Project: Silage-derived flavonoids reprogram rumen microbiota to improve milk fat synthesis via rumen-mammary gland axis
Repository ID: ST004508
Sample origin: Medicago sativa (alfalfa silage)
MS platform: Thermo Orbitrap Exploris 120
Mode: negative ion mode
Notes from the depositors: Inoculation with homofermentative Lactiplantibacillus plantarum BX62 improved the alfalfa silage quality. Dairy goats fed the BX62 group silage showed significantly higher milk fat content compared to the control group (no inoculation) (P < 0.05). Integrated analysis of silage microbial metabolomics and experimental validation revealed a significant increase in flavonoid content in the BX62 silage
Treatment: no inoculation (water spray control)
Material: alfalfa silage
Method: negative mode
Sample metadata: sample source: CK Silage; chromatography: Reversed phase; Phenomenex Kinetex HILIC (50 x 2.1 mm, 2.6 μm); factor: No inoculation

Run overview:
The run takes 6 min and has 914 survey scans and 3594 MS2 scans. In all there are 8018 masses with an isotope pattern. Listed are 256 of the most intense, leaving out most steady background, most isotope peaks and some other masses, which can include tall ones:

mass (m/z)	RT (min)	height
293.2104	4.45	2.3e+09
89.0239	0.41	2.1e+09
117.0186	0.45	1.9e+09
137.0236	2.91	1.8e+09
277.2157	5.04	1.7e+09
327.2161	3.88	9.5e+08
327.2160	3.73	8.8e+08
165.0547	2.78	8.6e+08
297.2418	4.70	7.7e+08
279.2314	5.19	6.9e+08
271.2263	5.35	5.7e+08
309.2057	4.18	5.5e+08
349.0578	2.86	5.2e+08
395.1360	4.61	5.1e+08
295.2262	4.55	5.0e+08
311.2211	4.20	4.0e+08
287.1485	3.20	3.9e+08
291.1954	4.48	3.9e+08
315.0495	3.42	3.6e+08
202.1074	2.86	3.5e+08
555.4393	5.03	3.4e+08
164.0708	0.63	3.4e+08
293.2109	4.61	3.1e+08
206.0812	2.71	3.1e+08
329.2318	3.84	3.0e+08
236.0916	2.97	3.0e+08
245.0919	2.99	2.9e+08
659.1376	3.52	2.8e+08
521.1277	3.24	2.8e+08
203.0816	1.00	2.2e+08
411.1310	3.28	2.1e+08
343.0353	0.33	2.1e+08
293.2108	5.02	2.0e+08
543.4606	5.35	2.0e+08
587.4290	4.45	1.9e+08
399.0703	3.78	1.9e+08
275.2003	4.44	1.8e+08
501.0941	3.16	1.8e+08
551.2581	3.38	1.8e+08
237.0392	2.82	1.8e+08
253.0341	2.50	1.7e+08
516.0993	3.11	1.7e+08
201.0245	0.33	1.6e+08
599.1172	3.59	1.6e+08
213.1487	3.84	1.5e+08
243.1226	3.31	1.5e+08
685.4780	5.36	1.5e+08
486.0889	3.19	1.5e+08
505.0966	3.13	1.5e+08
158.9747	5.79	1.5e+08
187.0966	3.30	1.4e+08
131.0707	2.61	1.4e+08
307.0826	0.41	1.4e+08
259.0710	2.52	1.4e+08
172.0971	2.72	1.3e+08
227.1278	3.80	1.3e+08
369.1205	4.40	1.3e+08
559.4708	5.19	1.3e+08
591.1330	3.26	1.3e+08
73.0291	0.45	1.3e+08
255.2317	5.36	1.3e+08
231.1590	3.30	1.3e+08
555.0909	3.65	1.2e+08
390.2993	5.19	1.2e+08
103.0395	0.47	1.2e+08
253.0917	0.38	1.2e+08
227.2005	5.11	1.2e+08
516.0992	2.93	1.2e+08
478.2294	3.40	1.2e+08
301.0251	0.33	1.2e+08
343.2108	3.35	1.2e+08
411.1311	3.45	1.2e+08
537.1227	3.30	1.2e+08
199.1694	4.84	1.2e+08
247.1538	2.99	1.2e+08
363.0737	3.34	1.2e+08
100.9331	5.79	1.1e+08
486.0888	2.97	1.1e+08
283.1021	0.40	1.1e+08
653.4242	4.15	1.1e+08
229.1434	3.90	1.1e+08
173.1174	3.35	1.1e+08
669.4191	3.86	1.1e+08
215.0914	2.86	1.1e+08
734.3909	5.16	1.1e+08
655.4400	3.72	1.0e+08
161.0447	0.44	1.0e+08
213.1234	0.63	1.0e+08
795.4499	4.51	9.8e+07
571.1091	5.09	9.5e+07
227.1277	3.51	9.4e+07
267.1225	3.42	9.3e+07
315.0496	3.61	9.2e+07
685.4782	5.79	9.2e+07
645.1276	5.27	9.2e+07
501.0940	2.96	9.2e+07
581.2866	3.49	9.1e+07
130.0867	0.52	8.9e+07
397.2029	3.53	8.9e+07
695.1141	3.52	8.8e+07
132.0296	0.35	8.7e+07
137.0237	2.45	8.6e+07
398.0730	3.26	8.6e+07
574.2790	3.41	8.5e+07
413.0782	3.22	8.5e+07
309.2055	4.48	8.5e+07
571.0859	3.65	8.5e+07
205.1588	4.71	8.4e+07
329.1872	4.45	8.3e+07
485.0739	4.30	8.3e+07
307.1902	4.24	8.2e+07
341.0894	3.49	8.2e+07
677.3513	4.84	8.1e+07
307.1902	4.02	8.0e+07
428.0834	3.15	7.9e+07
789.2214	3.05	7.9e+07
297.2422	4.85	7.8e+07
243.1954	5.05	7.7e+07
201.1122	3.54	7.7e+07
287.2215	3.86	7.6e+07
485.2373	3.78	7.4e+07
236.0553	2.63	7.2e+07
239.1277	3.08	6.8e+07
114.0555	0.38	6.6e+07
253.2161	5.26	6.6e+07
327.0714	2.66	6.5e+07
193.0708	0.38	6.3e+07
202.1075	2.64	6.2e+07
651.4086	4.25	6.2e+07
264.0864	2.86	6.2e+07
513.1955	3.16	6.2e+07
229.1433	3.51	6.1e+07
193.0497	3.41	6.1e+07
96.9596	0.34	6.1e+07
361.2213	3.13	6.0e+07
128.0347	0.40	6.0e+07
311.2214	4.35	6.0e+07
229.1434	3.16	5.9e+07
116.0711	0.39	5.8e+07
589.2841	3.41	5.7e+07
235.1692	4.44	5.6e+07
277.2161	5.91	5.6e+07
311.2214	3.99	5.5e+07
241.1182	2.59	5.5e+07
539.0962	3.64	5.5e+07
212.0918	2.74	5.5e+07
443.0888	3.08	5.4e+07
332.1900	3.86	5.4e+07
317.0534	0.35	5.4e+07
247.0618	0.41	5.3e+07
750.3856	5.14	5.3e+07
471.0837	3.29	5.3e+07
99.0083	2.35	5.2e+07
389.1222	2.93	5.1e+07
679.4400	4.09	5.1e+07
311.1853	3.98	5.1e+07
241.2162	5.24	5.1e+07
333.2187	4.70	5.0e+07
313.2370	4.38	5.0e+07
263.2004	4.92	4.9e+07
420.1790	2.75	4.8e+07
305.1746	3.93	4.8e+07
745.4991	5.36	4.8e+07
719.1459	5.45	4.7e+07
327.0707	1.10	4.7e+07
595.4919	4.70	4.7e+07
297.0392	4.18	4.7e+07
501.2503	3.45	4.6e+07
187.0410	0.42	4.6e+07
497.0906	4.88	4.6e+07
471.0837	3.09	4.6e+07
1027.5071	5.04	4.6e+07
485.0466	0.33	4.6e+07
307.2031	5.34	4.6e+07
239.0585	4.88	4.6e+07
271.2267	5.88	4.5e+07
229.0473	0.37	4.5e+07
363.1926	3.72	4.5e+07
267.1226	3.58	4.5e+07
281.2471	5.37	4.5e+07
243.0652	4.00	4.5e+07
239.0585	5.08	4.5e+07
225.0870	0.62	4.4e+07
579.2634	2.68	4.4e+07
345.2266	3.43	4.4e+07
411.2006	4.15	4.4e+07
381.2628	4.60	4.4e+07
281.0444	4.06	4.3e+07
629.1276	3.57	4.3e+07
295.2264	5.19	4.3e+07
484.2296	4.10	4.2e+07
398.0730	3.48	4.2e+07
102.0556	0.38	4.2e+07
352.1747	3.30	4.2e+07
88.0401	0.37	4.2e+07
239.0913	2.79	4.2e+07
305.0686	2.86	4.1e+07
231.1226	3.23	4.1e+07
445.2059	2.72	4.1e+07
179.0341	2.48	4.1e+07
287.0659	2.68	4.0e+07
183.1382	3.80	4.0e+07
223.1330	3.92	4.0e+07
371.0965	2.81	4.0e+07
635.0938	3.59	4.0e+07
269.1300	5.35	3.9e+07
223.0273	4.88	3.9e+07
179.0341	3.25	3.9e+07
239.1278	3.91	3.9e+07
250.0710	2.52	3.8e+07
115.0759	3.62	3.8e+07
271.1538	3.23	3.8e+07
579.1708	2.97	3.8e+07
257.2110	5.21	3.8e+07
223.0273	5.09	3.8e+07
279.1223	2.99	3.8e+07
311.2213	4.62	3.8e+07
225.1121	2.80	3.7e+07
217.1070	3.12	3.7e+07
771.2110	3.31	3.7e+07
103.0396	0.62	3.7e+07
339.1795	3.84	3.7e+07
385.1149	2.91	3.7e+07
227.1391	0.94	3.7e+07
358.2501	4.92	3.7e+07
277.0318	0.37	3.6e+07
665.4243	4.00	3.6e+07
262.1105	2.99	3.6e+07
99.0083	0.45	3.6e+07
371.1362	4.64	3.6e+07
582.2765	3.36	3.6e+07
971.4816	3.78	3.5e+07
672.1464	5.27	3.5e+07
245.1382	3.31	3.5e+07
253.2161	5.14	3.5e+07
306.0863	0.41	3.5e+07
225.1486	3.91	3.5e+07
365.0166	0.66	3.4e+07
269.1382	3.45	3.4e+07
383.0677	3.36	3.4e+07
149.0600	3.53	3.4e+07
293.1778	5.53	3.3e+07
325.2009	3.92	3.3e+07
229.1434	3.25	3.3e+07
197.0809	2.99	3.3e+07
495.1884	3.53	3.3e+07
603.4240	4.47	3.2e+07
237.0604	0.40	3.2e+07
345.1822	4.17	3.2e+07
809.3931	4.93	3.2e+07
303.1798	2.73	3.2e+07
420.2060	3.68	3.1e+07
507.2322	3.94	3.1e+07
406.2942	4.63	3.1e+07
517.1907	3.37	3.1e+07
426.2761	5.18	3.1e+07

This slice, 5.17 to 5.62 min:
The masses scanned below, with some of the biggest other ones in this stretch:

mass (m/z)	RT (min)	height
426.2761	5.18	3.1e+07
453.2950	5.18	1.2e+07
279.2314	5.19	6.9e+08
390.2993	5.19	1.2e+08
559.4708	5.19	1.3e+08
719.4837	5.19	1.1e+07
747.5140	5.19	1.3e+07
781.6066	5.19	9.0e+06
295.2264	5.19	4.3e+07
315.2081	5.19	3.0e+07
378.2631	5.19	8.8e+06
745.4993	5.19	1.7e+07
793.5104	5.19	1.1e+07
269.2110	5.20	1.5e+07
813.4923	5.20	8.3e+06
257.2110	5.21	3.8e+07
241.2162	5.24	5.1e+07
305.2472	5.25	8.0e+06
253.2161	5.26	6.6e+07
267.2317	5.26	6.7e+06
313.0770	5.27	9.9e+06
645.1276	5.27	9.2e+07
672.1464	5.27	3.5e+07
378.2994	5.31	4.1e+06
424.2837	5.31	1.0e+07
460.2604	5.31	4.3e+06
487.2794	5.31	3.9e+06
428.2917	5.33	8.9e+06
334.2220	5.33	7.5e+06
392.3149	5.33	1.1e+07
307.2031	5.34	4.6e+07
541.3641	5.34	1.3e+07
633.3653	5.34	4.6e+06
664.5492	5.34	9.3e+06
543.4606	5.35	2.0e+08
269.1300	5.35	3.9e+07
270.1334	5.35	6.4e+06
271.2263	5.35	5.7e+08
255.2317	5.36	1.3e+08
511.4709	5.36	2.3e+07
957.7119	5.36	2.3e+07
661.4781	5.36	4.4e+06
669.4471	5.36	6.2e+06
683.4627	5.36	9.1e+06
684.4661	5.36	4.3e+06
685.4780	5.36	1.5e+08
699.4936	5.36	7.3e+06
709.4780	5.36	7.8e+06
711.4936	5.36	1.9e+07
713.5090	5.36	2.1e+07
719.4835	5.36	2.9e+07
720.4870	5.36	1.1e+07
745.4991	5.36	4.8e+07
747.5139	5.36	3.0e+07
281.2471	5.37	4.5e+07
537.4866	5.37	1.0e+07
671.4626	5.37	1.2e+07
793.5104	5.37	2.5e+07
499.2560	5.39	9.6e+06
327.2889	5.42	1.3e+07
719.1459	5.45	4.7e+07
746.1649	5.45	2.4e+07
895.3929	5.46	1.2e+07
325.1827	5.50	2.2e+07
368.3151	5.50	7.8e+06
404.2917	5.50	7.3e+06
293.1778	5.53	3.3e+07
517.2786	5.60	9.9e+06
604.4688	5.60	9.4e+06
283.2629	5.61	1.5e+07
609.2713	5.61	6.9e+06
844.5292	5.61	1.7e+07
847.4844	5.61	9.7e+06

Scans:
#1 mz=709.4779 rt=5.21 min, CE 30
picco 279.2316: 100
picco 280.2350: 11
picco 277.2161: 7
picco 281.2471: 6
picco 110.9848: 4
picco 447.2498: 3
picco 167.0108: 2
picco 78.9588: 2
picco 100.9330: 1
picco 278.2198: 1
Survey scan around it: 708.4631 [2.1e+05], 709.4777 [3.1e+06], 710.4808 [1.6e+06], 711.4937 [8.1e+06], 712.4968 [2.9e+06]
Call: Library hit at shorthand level: *OCC(COP(=O)(O)OC)O* with * = 2 chains, 36:4 in total | C40H71O8P | [M-H]-. Only the total of carbons and double bonds is known.
Peaks: 447.2498 C22H40O7P-; 281.2471 C18H33O2-; 279.2316 C18H31O2-; 277.2161 C18H29O2-; 167.0108 C4H8O5P-; 110.9848 CH4O4P-

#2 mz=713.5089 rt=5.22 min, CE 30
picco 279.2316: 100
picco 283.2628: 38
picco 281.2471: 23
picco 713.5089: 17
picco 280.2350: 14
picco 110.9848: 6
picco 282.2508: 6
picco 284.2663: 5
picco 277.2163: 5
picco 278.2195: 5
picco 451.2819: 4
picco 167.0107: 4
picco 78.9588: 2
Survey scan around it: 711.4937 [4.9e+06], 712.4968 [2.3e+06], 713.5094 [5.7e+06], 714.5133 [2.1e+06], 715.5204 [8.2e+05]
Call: Lipid *OCC(COP(=O)(O)OC)O* with * = 2 chains, 36:2 in total (C40H75O8P, [M-H]-), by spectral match. Only the total of carbons and double bonds is known.
Peaks: 713.5089 C40H74O8P- (precursor); 283.2628 C18H35O2-; 281.2471 C18H33O2-; 279.2316 C18H31O2-; 167.0107 C4H8O5P-; 110.9848 CH4O4P-

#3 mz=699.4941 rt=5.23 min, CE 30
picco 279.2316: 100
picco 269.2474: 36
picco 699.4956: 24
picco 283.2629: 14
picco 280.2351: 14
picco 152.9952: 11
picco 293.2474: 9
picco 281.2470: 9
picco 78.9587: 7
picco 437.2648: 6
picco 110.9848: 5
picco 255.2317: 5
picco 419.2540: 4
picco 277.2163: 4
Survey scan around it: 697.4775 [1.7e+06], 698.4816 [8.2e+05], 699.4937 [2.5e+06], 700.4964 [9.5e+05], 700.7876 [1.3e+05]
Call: PA 36:2, C39H73O8P, [M-H]-; phosphatidic acid by its class-specific fragments. Sum composition; the individual chains are not resolved.
Peaks: 699.4956 C39H72O8P- (precursor); 437.2648 C21H42O7P-; 419.2540 C21H40O6P-; 293.2474 C19H33O2-; 283.2629 C18H35O2-; 281.2470 C18H33O2-; 279.2316 C18H31O2-; 269.2474 C17H33O2-; 255.2317 C16H31O2-; 152.9952 C3H6O5P-; 110.9848 CH4O4P-; 78.9587 O3P-

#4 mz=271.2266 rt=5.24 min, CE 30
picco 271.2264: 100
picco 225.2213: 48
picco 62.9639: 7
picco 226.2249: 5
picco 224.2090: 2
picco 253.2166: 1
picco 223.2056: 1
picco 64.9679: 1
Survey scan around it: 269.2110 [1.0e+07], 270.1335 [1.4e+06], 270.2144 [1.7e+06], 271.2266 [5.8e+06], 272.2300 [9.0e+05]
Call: The ion is C16H31O3-. Confidence 1.00. Class: Fatty Acyls.
Peaks: 271.2264 C16H31O3- (precursor); 225.2213 C15H29O- (CH2O2 lost)

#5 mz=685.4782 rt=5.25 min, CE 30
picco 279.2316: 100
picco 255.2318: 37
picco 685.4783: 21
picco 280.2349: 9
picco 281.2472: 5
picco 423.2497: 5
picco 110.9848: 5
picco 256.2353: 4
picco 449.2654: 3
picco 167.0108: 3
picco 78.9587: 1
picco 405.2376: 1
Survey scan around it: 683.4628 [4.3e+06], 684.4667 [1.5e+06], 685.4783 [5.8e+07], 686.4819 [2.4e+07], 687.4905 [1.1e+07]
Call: Likely formula C38H71O8P ([M-H]-, ion C38H70O8P-). Confidence 1.00. Class: Glycerophospholipids.
Chance of each structure for C38H71O8P [M-H]-: CCCCCC=CCC=CCCCCCCCC(=O)OCC(COP(=O)(O)OC)OC(=O)CCCCCCCCCCCCCCC (in silico) 0.13; CCCCCCC=CCCCCCCCC(=O)OCC(COP(=O)(O)OC)OC(=O)CCCCCCCC=CCCCCCCCC 0.11; CCCCCCCC=CCCCCCCCC(=O)OCC(COP(=O)(O)OC)OC(=O)CCCCCCCC=CCCCCCCC 0.04; other 0.72
Peaks: 685.4783 C38H70O8P- (precursor); 423.2497 C20H40O7P-; 281.2472 C18H33O2-; 279.2316 C18H31O2-; 255.2318 C16H31O2-; 110.9848 CH4O4P-

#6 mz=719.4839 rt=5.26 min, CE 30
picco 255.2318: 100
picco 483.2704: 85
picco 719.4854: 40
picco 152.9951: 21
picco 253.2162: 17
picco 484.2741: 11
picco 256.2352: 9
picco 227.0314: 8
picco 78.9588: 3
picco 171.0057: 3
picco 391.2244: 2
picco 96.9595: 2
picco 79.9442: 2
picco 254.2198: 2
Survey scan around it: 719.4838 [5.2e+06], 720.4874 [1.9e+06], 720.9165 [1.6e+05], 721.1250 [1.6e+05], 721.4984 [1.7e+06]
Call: Level 3: PG 16:0_16:1 | C38H73O10P | [M-H]-.
Peaks: 719.4854 C38H72O10P- (precursor); 483.2704 C22H44O9P-; 255.2318 C16H31O2-; 253.2162 C16H29O2-; 227.0314 C6H12O7P-; 152.9951 C3H6O5P-

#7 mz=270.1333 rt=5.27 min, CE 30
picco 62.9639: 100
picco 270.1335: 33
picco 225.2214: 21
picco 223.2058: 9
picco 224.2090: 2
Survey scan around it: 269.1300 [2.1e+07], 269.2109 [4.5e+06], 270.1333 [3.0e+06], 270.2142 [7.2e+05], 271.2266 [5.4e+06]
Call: Likely formula C14H23O3P ([M-H]-, ion C14H22O3P-). Confidence 0.84. Class: Benzene and substituted derivatives. The selected precursor is its M+1 isotope peak.

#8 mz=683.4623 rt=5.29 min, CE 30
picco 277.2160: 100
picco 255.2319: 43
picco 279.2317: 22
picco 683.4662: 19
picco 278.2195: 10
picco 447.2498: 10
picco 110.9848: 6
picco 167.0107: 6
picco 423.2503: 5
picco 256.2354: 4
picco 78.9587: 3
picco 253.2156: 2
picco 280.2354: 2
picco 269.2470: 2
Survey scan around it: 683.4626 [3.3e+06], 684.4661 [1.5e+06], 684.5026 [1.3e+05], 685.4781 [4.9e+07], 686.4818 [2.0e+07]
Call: Lipid *OCC(COP(=O)(O)OC)O* with * = 2 chains, 34:3 in total (C38H69O8P, [M-H]-), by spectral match.
Peaks: 683.4662 C38H68O8P- (precursor); 277.2160 C18H29O2-; 255.2319 C16H31O2-; 167.0107 C4H8O5P-; 110.9848 CH4O4P-

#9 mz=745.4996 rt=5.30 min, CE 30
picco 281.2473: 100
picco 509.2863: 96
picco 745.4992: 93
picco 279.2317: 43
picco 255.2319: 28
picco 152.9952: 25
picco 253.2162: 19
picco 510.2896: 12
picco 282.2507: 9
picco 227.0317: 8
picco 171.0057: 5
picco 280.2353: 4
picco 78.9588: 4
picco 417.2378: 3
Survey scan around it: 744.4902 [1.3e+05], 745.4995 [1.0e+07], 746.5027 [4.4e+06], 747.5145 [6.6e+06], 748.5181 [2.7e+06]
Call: Elutes with scan 3, and the two masses fit one molecule, C39H73O8P, as [M-H]- there and [M+HCOO]- here. From this scan alone: PG 34:2, C40H75O10P, [M-H]-; phosphatidylglycerol (or its isomer BMP) by its class-specific fragments.
Peaks: 745.4992 C40H74O10P- (precursor); 509.2863 C24H46O9P-; 281.2473 C18H33O2-; 279.2317 C18H31O2-; 255.2319 C16H31O2-; 253.2162 C16H29O2-; 227.0317 C6H12O7P-; 171.0057 C3H8O6P-; 152.9952 C3H6O5P-

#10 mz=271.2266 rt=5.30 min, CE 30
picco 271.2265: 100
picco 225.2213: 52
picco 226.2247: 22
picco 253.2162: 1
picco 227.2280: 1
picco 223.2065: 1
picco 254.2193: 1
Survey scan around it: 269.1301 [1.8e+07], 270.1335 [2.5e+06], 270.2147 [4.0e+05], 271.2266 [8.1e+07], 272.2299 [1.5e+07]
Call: The ion is C16H31O3-. Confidence 1.00. Class: Fatty Acyls.
Peaks: 271.2265 C16H31O3- (precursor); 225.2213 C15H29O- (CH2O2 lost)

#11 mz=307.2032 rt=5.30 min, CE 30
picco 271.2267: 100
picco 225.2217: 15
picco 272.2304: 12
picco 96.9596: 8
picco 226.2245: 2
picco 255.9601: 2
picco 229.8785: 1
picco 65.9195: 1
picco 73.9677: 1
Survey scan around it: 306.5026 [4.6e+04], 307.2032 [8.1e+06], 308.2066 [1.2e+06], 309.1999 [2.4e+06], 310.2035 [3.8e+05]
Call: Comes out with scan 4, and the two masses fit one molecule, C16H32O3, as [M-H]- there and [M+Cl]- here. [M+Cl]- of C16H32O3; a weak lead is hydroxyhexadecanoate, CCCCCCCCCCCCCCC(O)C(=O)O or something close to it. Confidence 0.56. Class: Fatty Acyls.
Chance of each structure for C16H32O3 [M+Cl]-: hydroxyhexadecanoate, CCCCCCCCCCCCCCC(O)C(=O)O 0.28; 7-hydroxyhexadecanoic acid, CCCCCCCCCC(O)CCCCCC(=O)O 0.09; 16-hydroxypalmitic acid, O=C(O)CCCCCCCCCCCCCCCO 0.09; other 0.54
Peaks: 271.2267 C16H31O3- (HCl lost); 225.2217 C15H29O- (CH3ClO2 lost)

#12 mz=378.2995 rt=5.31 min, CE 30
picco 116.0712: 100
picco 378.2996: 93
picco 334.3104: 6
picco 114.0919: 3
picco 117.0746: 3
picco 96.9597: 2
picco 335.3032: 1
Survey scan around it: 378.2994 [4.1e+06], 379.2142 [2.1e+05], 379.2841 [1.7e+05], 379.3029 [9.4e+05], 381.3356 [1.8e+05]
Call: A weak lead: FA 18:2 amide of valine, C23H41NO3, [M-H]-. Confidence 0.60.
Peaks: 378.2996 C23H40NO3- (precursor); 334.3104 C22H40NO- (CO2 lost); 116.0712 C5H10NO2-

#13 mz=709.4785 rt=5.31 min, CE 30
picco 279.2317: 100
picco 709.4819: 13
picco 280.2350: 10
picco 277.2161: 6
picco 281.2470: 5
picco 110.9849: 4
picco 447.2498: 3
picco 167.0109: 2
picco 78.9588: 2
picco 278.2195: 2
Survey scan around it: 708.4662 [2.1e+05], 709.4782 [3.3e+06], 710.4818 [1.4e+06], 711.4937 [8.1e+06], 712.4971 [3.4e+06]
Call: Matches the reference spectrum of *OCC(COP(=O)(O)OC)O* with * = 2 chains, 36:4 in total: C40H71O8P, ion [M-H]-. Only the total of carbons and double bonds is known.
Peaks: 709.4819 C40H70O8P- (precursor); 447.2498 C22H40O7P-; 281.2470 C18H33O2-; 279.2317 C18H31O2-; 277.2161 C18H29O2-; 167.0109 C4H8O5P-; 110.9849 CH4O4P-

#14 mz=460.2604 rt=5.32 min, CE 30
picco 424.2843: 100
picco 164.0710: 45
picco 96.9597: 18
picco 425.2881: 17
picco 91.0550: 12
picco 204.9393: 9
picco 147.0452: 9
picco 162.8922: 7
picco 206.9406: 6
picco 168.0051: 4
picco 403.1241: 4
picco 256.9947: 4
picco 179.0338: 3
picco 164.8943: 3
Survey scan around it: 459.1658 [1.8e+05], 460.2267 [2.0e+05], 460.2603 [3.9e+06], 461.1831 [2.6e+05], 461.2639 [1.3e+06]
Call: Likely formula C27H39NO3 ([M+Cl]-, ion C27H39ClNO3-). Confidence 0.95.
Peaks: 424.2843 C27H38NO3- (HCl lost); 164.0710 C9H10NO2-; 147.0452 C9H7O2-; 91.0550 C7H7-

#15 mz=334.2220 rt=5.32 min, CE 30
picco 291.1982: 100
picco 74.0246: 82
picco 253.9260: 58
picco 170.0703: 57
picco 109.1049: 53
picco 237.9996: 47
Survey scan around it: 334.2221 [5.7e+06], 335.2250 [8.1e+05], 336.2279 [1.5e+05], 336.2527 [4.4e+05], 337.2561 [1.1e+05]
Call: Comes out with scan 11, and together they fit one molecule, C16H32O3, as [M+Cl]- there and [M+NO3]- here. That would make the ion C16H32NO6-.

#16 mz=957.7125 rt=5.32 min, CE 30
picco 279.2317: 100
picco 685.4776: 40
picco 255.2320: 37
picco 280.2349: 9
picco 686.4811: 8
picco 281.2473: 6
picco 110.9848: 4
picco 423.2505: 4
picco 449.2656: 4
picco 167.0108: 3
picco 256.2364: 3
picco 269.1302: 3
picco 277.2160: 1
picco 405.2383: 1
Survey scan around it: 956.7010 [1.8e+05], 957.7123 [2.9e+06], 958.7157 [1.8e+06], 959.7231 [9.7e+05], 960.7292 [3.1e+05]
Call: Best ion formula, uncertain: C54H102O11P-. Confidence 0.59.
Peaks: 685.4776 C38H70O8P-; 423.2505 C20H40O7P-; 281.2473 C18H33O2-; 279.2317 C18H31O2-; 255.2320 C16H31O2-; 110.9848 CH4O4P-

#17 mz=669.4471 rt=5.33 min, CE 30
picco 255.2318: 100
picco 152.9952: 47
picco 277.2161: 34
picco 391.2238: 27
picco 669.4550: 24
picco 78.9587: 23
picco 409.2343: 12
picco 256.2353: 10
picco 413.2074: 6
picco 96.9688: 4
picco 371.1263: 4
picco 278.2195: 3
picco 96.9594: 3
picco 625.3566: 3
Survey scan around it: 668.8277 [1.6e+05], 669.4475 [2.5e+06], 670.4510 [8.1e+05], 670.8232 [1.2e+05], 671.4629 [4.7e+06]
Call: PA 16:0_18:3, C37H67O8P, [M-H]-; phosphatidic acid by its class-specific fragments.
Peaks: 669.4550 C37H66O8P- (precursor); 413.2074 C21H34O6P-; 409.2343 C19H38O7P-; 391.2238 C19H36O6P-; 277.2161 C18H29O2-; 255.2318 C16H31O2-; 152.9952 C3H6O5P-; 78.9587 O3P-

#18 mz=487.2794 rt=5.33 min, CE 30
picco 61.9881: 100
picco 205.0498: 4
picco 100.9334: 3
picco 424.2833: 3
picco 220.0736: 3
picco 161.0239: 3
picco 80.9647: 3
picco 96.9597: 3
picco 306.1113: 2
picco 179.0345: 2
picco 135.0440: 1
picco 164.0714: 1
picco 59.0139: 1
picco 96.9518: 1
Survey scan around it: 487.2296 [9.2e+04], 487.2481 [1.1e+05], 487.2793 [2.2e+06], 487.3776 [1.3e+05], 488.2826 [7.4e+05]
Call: Appears at about the same time as scan 14, and the two masses fit one molecule, C27H39NO3, as [M+Cl]- there and [M+NO3]- here. From this scan alone: Tentative formulas, best first: C27H39N2O6-, score 0.83.

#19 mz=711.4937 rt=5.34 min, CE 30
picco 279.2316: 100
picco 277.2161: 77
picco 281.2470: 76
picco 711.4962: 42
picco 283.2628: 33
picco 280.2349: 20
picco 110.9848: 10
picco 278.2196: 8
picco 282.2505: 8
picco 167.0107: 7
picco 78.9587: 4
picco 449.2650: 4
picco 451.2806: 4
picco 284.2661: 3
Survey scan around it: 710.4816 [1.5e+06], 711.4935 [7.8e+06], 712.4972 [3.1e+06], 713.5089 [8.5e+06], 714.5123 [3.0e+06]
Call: Likely formula C40H73O8P ([M-H]-, ion C40H72O8P-). Confidence 1.00. Class: Glycerophospholipids.
Peaks: 711.4962 C40H72O8P- (precursor); 283.2628 C18H35O2-; 281.2470 C18H33O2-; 279.2316 C18H31O2-; 277.2161 C18H29O2-; 167.0107 C4H8O5P-; 110.9848 CH4O4P-

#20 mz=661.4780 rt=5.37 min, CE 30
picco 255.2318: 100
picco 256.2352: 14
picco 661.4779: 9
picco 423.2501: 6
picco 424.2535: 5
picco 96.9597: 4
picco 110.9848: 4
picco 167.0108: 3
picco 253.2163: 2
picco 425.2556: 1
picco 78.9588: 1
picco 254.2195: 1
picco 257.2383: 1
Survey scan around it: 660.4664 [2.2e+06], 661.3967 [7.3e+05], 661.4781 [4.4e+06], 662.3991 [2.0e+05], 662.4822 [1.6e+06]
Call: [M-H]- of C36H71O8P; a weak lead is CCCCCCCCCCCCCCCC(=O)OCC(COP(=O)(O)OC)OC(=O)CCCCCCCCCCCCCCC or something close to it. Confidence 0.52. Class: Glycerophospholipids.
Peaks: 661.4779 C36H70O8P- (precursor); 423.2501 C20H40O7P-; 255.2318 C16H31O2-

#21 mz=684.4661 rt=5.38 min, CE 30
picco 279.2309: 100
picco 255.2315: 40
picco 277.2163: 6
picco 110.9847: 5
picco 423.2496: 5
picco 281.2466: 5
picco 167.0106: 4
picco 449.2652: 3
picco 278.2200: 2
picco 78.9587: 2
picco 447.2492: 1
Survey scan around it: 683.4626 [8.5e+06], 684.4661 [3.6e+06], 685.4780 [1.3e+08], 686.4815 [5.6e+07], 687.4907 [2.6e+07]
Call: CCC=CCC=CCC=CCCCCCCCC(=O)OC(COC(=O)CCCCCCCCCCCCCCC)COP(=O)(O)OC or a close isomer (C38H69O8P, [M-H]-). Confidence 0.93. Class: Glycerophospholipids. The selected precursor is its M+1 isotope peak.

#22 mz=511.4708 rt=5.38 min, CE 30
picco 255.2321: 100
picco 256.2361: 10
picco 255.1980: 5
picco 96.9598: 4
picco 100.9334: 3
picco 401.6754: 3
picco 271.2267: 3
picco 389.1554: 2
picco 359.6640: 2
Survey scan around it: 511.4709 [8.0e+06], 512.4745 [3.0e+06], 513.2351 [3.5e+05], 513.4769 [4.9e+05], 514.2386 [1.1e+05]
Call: Best ion formula, uncertain: C32H63O4-. This scan alone may not settle the call. Confidence 0.88.
Peaks: 255.2321 C16H31O2-

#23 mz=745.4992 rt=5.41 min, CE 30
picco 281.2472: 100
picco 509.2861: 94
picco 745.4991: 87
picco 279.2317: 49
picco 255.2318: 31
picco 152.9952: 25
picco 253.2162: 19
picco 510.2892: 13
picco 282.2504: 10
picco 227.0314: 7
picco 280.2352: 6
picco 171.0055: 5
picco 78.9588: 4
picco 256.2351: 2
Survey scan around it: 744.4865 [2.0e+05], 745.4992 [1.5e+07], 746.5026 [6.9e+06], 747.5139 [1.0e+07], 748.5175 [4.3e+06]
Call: Appears at about the same time as scan 3, and together they fit one molecule, C39H73O8P, as [M-H]- there and [M+HCOO]- here. From this scan alone: Lipid: PG 34:2 (C40H75O10P, [M-H]-).
Peaks: 745.4991 C40H74O10P- (precursor); 509.2861 C24H46O9P-; 281.2472 C18H33O2-; 279.2317 C18H31O2-; 255.2318 C16H31O2-; 253.2162 C16H29O2-; 227.0314 C6H12O7P-; 171.0055 C3H8O6P-; 152.9952 C3H6O5P-

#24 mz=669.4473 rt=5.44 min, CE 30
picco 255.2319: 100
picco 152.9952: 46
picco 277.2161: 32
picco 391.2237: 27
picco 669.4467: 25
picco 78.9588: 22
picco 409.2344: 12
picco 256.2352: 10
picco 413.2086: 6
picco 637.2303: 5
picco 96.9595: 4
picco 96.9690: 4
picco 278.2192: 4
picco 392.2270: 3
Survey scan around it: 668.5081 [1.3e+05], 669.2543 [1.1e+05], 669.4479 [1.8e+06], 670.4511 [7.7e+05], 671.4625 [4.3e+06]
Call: The fragments point to phosphatidic acid: PA 16:0_18:3, C37H67O8P, [M-H]-. Chain lengths come from the fragments; sn-positions and double-bond positions are open.
Peaks: 669.4467 C37H66O8P- (precursor); 413.2086 C21H34O6P-; 409.2344 C19H38O7P-; 391.2237 C19H36O6P-; 277.2161 C18H29O2-; 255.2319 C16H31O2-; 152.9952 C3H6O5P-; 78.9588 O3P-

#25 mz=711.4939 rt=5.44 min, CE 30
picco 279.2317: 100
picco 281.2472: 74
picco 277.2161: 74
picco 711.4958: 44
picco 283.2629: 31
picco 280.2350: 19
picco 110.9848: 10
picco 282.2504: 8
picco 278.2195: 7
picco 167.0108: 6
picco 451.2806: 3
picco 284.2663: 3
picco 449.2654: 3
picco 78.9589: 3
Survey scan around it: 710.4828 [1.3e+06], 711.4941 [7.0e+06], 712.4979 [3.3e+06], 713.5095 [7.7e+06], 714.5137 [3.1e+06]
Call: Likely formula C40H73O8P ([M-H]-, ion C40H72O8P-). Confidence 1.00. Class: Glycerophospholipids.
Peaks: 711.4958 C40H72O8P- (precursor); 283.2629 C18H35O2-; 281.2472 C18H33O2-; 279.2317 C18H31O2-; 277.2161 C18H29O2-; 167.0108 C4H8O5P-; 110.9848 CH4O4P-

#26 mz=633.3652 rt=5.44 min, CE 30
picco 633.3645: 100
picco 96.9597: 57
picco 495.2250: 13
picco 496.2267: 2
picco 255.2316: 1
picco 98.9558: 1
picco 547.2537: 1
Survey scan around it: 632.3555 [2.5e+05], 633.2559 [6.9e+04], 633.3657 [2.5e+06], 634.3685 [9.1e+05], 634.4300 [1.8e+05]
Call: Tentative formulas, best first: C32H57O10S-, score 0.84. If C32H57O10S-: peaks explained: 495.2250 C22H39O10S-, 96.9597 HO4S-.

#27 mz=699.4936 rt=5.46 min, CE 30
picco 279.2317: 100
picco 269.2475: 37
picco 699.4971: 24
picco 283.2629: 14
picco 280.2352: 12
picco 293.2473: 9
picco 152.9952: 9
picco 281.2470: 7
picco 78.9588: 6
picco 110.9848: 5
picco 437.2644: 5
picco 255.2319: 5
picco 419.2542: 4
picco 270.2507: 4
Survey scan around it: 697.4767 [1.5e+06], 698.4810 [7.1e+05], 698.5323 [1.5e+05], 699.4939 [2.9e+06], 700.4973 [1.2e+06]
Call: Likely formula C39H73O8P ([M-H]-, ion C39H72O8P-). Confidence 1.00. Class: Glycerophospholipids.
Chance of each structure for C39H73O8P [M-H]-: CCCCCC=CCC=CCCCCCCCC(=O)OC(COC(=O)CCCCCCCCCCCCCCCC)COP(=O)(O)OC 0.18; CCCCCCC=CCCCCCCCC(=O)OCC(COP(=O)(O)OC)OC(=O)CCCCCCCC=CCCCCCCCCC 0.03; CCCCCC=CCC=CCCCCCCCC(=O)OCC(COP(=O)(O)OC)OC(=O)CCCCCCCCCCCCCCCC (in silico) 0.03; other 0.76
Peaks: 699.4971 C39H72O8P- (precursor); 437.2644 C21H42O7P-; 419.2542 C21H40O6P-; 293.2473 C19H33O2-; 283.2629 C18H35O2-; 281.2470 C18H33O2-; 279.2317 C18H31O2-; 269.2475 C17H33O2-; 255.2319 C16H31O2-; 152.9952 C3H6O5P-; 110.9848 CH4O4P-; 78.9588 O3P-

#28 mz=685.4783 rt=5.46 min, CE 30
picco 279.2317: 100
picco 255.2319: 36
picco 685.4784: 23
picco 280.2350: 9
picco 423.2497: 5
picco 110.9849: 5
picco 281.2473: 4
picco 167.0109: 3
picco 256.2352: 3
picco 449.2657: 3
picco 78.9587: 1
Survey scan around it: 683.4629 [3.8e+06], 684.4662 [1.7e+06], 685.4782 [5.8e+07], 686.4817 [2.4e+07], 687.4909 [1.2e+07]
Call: Likely formula C38H71O8P ([M-H]-, ion C38H70O8P-). Confidence 1.00. Class: Glycerophospholipids.
Chance of each structure for C38H71O8P [M-H]-: CCCCCC=CCC=CCCCCCCCC(=O)OCC(COP(=O)(O)OC)OC(=O)CCCCCCCCCCCCCCC (in silico) 0.13; CCCCCCC=CCCCCCCCC(=O)OCC(COP(=O)(O)OC)OC(=O)CCCCCCCC=CCCCCCCCC 0.11; CCCCCCCC=CCCCCCCCC(=O)OCC(COP(=O)(O)OC)OC(=O)CCCCCCCC=CCCCCCCC 0.04; other 0.72
Peaks: 685.4784 C38H70O8P- (precursor); 423.2497 C20H40O7P-; 279.2317 C18H31O2-; 255.2319 C16H31O2-; 110.9849 CH4O4P-

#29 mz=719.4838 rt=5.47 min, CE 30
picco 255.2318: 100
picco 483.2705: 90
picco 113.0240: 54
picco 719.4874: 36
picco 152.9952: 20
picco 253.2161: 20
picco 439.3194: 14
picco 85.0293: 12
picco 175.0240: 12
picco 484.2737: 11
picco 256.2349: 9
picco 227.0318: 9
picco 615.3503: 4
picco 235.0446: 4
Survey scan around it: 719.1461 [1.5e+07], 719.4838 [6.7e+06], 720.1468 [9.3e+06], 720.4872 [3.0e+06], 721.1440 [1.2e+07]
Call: Best ion formula, uncertain: C38H72O10P-. The spectrum may be mixed.
Peaks: 719.4874 C38H72O10P- (precursor); 483.2705 C22H44O9P-; 255.2318 C16H31O2-; 253.2161 C16H29O2-; 227.0318 C6H12O7P-; 175.0240 C6H7O6-; 152.9952 C3H6O5P-; 113.0240 C5H5O3-; 85.0293 C4H5O2-

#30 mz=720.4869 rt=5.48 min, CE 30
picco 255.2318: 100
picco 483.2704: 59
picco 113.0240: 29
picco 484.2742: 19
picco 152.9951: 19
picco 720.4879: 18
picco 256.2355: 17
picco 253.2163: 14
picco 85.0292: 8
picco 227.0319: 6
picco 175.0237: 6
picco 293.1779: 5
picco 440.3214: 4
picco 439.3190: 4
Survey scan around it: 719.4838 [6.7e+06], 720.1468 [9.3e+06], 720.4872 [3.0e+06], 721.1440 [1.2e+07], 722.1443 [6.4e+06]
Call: Best ion formula, uncertain: C38H72O10P-. The spectrum may be mixed.

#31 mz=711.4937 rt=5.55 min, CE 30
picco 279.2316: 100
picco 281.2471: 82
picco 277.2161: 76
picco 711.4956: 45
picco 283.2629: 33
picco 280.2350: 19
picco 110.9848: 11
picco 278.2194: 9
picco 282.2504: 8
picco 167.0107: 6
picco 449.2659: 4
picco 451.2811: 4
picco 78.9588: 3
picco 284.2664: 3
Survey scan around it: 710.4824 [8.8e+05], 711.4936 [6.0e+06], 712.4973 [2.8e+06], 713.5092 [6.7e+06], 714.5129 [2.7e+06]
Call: Likely formula C40H73O8P ([M-H]-, ion C40H72O8P-). Confidence 1.00. Class: Glycerophospholipids.
Peaks: 711.4956 C40H72O8P- (precursor); 449.2659 C22H42O7P-; 283.2629 C18H35O2-; 281.2471 C18H33O2-; 279.2316 C18H31O2-; 277.2161 C18H29O2-; 167.0107 C4H8O5P-; 110.9848 CH4O4P-

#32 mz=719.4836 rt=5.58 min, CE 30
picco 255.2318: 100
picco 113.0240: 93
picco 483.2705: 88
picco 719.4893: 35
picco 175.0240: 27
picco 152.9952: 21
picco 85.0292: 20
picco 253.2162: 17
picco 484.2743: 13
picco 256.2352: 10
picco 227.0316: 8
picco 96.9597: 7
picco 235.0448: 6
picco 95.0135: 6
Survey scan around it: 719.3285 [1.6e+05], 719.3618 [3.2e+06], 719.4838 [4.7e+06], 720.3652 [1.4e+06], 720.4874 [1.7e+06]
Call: PG 16:0_16:1, C38H73O10P, [M-H]-; phosphatidylglycerol (or its isomer BMP) by its class-specific fragments.
Peaks: 719.4893 C38H72O10P- (precursor); 483.2705 C22H44O9P-; 255.2318 C16H31O2-; 253.2162 C16H29O2-; 227.0316 C6H12O7P-; 175.0240 C6H7O6-; 152.9952 C3H6O5P-; 113.0240 C5H5O3-; 95.0135 C5H3O2-; 85.0292 C4H5O2-

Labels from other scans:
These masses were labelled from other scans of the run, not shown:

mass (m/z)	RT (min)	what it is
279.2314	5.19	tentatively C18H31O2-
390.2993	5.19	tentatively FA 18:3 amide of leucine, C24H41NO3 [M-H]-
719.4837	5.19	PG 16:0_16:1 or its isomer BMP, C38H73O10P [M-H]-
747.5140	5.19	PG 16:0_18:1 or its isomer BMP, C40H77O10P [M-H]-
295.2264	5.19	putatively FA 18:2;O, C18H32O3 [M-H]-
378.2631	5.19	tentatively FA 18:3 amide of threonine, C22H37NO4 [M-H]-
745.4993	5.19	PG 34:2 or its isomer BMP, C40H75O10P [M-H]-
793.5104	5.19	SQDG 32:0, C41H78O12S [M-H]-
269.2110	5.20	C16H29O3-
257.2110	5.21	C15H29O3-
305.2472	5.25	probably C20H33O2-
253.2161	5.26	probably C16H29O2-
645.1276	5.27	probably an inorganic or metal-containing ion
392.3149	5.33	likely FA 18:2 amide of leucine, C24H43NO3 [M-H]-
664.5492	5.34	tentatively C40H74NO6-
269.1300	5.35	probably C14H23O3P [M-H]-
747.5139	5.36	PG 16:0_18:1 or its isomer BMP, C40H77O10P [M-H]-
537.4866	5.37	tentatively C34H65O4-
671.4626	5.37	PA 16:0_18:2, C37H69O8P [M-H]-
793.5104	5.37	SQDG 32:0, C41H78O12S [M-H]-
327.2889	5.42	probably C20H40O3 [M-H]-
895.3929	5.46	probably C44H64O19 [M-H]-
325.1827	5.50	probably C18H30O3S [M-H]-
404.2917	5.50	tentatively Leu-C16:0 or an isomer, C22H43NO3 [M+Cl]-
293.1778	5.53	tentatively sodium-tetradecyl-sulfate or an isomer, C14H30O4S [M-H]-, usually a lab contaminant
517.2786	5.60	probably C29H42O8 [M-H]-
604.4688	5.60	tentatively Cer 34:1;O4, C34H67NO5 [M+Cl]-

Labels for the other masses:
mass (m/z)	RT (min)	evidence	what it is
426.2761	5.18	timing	probably [M+Cl]- of the molecule that gives 390.2993 (tentatively FA 18:3 amide of leucine)
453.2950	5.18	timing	probably [M+NO3]- of the molecule that gives 390.2993 (tentatively FA 18:3 amide of leucine)
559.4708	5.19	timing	probably [2M-H]- of the molecule that gives 279.2314 (tentatively C18H32O2)
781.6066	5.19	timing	probably [2M-H]- of the molecule that gives 390.2993 (tentatively FA 18:3 amide of leucine)
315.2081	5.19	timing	probably [M+Cl]- of the molecule that gives 279.2314 (tentatively C18H32O2)
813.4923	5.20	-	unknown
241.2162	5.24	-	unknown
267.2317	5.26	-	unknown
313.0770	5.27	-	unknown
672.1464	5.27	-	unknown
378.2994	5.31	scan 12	tentatively FA 18:2 amide of valine, C23H41NO3 [M-H]-
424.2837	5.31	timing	probably [M-H]- of the molecule that gives 460.2604 (C27H39NO3)
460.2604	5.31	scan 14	probably C27H39NO3 [M+Cl]-
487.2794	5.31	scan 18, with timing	probably [M+NO3]- of the molecule that gives 460.2604 (C27H39NO3)
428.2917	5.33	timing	probably [M+Cl]- of the molecule that gives 392.3149 (likely FA 18:2 amide of leucine)
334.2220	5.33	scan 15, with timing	probably [M+NO3]- of the molecule that gives 307.2031 (tentatively hydroxyhexadecanoate or an isomer)
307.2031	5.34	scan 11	tentatively hydroxyhexadecanoate or an isomer, C16H32O3 [M+Cl]-
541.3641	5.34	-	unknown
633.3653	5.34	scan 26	unknown
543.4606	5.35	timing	probably [2M-H]- of the molecule that gives 307.2031 (tentatively hydroxyhexadecanoate or an isomer)
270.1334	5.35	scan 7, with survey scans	probably an isotope peak of 269.1300
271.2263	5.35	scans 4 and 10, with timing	probably [M-H]- of the molecule that gives 307.2031 (tentatively hydroxyhexadecanoate or an isomer)
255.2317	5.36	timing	probably an in-source fragment of the molecule that gives 685.4780 (C38H71O8P)
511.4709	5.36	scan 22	tentatively C32H63O4-
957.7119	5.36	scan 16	tentatively C54H102O11P-
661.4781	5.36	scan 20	tentatively CCCCCCCCCCCCCCCC(=O)OCC(COP(=O)(O)OC)OC(=O)CCCCCCCCCCCCCCC or an isomer, C36H71O8P [M-H]-
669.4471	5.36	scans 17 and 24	PA 16:0_18:3, C37H67O8P [M-H]-
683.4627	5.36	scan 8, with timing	probably C38H69O8P [M-H]-, though it may just be [M+Na-2H]- of the molecule that gives 661.4781 (C36H71O8P)
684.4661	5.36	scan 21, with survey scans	probably an isotope peak of 683.4627
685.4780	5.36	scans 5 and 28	probably C38H71O8P [M-H]-
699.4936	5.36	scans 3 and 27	PA 36:2, C39H73O8P [M-H]-
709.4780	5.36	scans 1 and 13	probably C40H71O8P [M-H]-
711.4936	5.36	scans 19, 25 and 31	probably C40H73O8P [M-H]-
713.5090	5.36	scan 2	probably C40H75O8P [M-H]-
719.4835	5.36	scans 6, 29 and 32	PG 16:0_16:1 or its isomer BMP, C38H73O10P [M-H]-
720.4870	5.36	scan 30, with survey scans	probably an isotope peak of 719.4835
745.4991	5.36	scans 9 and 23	PG 34:2 or its isomer BMP, C40H75O10P [M-H]-
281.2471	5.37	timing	probably an in-source fragment of the molecule that gives 745.4991 (PG 34:2 or its isomer BMP)
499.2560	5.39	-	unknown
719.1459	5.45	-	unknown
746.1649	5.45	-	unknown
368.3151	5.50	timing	probably [M-H]- of the molecule that gives 404.2917 (tentatively Leu-C16:0 or an isomer)
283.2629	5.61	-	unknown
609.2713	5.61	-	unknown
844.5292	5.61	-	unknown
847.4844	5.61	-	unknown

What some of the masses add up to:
- At 5.19 min, 4 masses probably come from one molecule, tentatively FA 18:3 amide of leucine (C24H41NO3): 390.2993 [M-H]-, 426.2761 [M+Cl]-, 453.2950 [M+NO3]- and 781.6066 [2M-H]-.
- At 5.19 min, 3 masses probably come from one molecule, C18H32O2: 279.2314 [M-H]-, 315.2081 [M+Cl]- and 559.4708 [2M-H]-.
- At 5.31 min, 3 masses probably come from one molecule, C27H39NO3: 460.2604 [M+Cl]-, 424.2837 [M-H]- and 487.2794 [M+NO3]-.
- At 5.33 min, 2 masses probably come from one molecule, likely FA 18:2 amide of leucine (C24H43NO3): 392.3149 [M-H]- and 428.2917 [M+Cl]-.
- At 5.34 min, 4 masses probably come from one molecule, tentatively hydroxyhexadecanoate or an isomer (C16H32O3): 307.2031 [M+Cl]-, 271.2263 [M-H]-, 334.2220 [M+NO3]- and 543.4606 [2M-H]-.
- At 5.36 min, 2 masses probably come from one molecule, PG 34:2 or its isomer BMP (C40H75O10P): 745.4991 [M-H]- and 281.2471 fragment.
- At 5.36 min, 2 masses probably come from one molecule, C38H71O8P: 685.4780 [M-H]- and 255.2317 fragment.
- At 5.50 min, 2 masses probably come from one molecule, tentatively Leu-C16:0 or an isomer (C22H43NO3): 404.2917 [M+Cl]- and 368.3151 [M-H]-.